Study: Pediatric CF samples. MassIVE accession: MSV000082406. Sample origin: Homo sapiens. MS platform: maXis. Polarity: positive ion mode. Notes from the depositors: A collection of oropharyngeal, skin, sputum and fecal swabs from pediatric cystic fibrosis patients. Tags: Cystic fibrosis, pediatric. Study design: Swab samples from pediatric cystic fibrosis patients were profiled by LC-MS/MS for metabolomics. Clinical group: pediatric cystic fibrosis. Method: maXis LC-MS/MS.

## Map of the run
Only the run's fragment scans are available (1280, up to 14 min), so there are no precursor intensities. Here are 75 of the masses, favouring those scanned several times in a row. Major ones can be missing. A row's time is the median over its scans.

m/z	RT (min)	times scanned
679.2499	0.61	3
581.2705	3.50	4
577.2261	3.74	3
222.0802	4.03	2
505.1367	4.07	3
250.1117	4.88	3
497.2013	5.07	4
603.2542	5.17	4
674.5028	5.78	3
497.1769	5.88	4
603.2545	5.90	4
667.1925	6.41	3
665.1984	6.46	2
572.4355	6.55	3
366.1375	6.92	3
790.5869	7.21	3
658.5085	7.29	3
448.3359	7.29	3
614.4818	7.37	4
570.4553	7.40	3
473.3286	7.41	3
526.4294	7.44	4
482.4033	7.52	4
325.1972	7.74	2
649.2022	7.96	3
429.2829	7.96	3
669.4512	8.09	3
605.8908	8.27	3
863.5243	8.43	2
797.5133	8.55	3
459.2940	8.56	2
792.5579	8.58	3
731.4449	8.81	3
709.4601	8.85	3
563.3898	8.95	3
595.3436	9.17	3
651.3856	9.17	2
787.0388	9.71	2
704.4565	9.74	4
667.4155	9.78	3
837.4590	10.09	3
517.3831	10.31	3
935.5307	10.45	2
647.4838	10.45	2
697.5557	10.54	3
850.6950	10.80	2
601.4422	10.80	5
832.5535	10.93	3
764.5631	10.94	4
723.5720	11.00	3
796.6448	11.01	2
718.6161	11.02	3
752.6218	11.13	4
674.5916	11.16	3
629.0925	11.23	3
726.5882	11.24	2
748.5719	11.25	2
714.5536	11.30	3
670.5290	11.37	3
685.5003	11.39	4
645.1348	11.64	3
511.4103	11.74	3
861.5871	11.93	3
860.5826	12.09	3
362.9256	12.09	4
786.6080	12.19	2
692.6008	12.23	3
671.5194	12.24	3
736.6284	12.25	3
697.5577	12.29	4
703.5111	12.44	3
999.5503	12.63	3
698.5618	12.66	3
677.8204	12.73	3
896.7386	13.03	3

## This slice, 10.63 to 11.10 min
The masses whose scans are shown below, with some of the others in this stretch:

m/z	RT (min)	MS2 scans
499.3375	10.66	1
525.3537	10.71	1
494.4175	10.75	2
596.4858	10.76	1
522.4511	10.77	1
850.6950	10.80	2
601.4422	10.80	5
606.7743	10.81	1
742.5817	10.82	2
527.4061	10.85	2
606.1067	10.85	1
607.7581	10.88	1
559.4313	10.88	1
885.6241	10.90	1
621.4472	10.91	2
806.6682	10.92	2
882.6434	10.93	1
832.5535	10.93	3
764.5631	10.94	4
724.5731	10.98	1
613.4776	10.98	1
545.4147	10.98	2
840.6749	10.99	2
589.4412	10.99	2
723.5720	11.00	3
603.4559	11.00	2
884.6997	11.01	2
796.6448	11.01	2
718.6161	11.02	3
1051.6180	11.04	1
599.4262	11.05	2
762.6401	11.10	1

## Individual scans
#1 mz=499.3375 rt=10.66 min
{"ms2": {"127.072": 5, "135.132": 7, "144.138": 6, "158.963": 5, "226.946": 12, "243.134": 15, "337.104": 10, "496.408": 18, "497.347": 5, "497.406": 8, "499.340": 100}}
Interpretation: Tentative composition C29H48NaO5+. This ion alone may not settle the call.

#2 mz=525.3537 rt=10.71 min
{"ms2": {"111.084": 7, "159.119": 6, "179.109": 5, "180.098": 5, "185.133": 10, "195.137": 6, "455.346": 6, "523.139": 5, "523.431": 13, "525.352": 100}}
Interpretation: Tentative composition C31H50NaO5+. This scan alone may not settle the call.

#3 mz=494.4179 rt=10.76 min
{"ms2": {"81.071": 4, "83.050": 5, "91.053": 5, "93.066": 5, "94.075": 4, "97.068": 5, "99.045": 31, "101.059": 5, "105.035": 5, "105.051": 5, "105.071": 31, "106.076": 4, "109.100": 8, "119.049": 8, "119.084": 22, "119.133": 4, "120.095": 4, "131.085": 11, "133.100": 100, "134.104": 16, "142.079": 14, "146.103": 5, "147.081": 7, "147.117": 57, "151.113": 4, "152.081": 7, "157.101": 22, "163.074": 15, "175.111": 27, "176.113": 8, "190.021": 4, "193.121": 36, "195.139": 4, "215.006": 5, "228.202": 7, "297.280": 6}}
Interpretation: Tentative composition C30H56NO4+. This scan alone may not settle the call.

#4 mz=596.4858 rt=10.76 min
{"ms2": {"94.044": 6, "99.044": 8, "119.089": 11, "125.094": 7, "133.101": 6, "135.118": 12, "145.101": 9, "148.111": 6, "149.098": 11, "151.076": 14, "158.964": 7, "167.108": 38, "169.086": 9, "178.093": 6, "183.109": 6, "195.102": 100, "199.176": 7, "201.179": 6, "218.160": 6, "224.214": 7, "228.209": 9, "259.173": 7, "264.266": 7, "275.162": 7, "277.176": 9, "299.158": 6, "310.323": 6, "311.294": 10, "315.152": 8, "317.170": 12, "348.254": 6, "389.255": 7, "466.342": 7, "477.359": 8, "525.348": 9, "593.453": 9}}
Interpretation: Tentative composition C35H66NO6+.
Peak formulas, by exact mass: 311.294: C20H39O2+ | 264.266: C18H34N+ | 195.102: C11H15O3+ | 169.086: C9H13O3+ | 151.076: C9H11O2+ | 145.101: C11H13+ | 133.101: C10H13+ | 99.044: C5H7O2+

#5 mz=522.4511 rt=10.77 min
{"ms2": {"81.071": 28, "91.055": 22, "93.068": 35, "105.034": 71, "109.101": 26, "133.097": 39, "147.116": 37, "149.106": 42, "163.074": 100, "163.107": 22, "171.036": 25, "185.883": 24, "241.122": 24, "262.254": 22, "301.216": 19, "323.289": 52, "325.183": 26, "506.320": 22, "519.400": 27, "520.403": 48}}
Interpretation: By mass alone: 163.107 C6H15N2O3+, 149.106 C9H13N2+, 147.116 C11H15+, 109.101 C8H13+, 91.055 C7H7+. Often a marker: 91.055 (benzyl or tropylium); isomers are possible.

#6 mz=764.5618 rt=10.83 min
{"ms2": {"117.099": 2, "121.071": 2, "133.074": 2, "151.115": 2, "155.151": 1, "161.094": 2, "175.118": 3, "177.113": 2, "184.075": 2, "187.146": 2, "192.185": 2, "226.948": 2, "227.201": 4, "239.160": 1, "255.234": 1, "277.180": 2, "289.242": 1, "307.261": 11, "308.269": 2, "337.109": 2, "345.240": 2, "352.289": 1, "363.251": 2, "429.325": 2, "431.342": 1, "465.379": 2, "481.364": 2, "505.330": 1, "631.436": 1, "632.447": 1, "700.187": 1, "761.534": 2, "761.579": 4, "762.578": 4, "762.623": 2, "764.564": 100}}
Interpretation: Tentative composition C42H79NNaO9+. This ion alone may not settle the call.

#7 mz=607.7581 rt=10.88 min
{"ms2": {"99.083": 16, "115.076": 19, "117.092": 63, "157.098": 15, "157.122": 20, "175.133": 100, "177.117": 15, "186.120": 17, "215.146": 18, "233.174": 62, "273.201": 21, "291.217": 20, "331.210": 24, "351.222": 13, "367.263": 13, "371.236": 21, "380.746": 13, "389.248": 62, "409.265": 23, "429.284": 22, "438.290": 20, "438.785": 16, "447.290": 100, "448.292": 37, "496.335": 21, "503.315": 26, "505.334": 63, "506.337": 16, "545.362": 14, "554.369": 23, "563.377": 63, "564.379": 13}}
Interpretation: By mass alone: 157.122 C9H17O2+, 115.076 C6H11O2+.

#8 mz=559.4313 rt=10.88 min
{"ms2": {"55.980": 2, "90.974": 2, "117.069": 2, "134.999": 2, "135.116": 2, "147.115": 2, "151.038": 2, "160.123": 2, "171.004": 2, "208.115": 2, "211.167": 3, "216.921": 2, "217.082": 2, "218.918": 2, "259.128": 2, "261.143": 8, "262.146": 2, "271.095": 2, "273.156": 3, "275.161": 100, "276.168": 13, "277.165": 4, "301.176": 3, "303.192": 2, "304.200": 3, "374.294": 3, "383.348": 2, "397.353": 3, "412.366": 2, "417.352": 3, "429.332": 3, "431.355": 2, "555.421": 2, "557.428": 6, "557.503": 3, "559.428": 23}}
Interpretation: Tentative composition C33H60NaO5+. Estimated probability 0.77.
Peak formulas, by exact mass: 559.428: C33H60NaO5+ precursor | 275.161: C15H24NaO3+

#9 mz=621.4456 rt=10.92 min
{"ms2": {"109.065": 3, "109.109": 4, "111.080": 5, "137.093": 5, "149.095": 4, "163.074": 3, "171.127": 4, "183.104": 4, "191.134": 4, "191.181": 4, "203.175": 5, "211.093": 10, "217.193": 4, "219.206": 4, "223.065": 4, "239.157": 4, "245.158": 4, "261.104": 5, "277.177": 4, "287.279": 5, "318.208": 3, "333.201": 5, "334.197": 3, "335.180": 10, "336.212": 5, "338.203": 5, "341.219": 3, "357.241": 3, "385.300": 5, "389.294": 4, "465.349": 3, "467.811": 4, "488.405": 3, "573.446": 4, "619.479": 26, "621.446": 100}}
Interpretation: Tentative composition C38H62NaO5+. This ion alone may not settle the call.

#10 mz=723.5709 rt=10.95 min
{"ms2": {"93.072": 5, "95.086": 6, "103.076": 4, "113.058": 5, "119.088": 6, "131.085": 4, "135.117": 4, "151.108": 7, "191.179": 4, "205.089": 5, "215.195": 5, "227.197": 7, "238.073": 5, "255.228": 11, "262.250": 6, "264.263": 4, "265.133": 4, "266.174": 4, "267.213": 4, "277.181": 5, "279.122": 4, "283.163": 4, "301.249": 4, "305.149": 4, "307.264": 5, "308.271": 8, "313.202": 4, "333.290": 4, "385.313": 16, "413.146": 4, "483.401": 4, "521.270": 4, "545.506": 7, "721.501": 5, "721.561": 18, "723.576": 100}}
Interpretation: By mass alone: 135.117 C10H15+, 131.085 C10H11+, 95.086 C7H11+.

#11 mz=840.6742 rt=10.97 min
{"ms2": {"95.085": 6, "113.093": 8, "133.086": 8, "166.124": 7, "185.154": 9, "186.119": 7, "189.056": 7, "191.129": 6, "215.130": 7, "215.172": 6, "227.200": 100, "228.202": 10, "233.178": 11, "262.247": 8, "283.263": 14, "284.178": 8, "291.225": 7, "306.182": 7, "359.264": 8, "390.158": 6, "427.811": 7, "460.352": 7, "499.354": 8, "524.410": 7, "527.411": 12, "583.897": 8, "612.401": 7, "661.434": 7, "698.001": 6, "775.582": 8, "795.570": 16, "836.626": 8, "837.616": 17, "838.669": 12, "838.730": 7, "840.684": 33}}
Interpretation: By mass alone: 133.086 C6H13O3+, 95.085 C7H11+.

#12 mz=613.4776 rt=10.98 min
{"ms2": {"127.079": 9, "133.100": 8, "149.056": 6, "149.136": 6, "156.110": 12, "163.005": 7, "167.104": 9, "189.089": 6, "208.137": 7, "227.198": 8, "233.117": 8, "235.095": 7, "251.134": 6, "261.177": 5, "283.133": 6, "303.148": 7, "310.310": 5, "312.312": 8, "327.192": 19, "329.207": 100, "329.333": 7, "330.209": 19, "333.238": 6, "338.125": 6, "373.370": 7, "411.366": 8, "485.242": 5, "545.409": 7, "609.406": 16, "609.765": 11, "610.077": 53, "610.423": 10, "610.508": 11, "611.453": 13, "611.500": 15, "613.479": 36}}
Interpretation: Tentative composition C34H65N2O7+.

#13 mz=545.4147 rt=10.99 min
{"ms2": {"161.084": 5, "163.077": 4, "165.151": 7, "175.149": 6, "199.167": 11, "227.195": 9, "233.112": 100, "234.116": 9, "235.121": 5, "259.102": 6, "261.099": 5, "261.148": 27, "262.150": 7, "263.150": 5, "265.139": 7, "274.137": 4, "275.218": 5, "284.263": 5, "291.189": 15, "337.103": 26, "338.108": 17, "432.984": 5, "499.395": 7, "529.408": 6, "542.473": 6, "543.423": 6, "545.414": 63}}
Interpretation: Tentative composition C32H58NaO5+. This scan alone may not settle the call. Much of the strong signal is not assigned to this ion.

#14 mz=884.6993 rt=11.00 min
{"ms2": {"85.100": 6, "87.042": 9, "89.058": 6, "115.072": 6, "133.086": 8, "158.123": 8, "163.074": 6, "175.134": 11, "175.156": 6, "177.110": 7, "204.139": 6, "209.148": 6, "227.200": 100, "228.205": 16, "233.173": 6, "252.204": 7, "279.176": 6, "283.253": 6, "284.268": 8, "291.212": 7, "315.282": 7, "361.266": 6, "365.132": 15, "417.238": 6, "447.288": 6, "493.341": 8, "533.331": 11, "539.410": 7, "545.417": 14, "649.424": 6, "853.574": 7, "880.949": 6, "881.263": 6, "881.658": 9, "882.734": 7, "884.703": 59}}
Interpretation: By mass alone: 133.086 C6H13O3+, 85.100 C6H13+.

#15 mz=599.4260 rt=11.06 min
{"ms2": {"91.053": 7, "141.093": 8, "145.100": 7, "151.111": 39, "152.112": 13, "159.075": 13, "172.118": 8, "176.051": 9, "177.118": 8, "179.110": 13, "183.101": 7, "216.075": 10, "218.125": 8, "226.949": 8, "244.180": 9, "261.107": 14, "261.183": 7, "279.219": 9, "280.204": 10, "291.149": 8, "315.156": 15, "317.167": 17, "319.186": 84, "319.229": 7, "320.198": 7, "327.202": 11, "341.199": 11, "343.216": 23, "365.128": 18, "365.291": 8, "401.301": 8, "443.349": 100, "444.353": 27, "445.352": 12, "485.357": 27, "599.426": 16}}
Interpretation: By mass alone: 172.118 C6H14N5O+, 159.075 C6H11N2O3+, 145.100 C11H13+.

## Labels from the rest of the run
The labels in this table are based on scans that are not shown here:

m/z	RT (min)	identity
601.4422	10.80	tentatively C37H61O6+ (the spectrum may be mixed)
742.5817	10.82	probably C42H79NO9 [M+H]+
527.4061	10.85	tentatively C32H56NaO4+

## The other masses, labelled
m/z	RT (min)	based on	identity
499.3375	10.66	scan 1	tentatively C29H48NaO5+
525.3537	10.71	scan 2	tentatively C31H50NaO5+
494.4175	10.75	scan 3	tentatively C30H56NO4+
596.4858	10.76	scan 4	tentatively C35H66NO6+
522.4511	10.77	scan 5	unknown
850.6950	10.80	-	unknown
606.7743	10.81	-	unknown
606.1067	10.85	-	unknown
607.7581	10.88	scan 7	unknown
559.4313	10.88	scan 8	tentatively C33H60NaO5+
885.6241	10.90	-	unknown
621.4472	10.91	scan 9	tentatively C38H62NaO5+
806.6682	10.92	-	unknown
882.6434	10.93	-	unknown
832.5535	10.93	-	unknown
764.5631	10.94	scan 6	tentatively C42H79NNaO9+
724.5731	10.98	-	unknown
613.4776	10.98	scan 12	tentatively C34H65N2O7+
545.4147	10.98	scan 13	tentatively C32H58NaO5+ (the spectrum may be mixed)
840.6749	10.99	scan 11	unknown
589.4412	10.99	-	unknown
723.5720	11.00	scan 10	unknown
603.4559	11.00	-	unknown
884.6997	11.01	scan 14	unknown
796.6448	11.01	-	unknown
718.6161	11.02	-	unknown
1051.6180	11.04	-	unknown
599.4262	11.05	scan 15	unknown
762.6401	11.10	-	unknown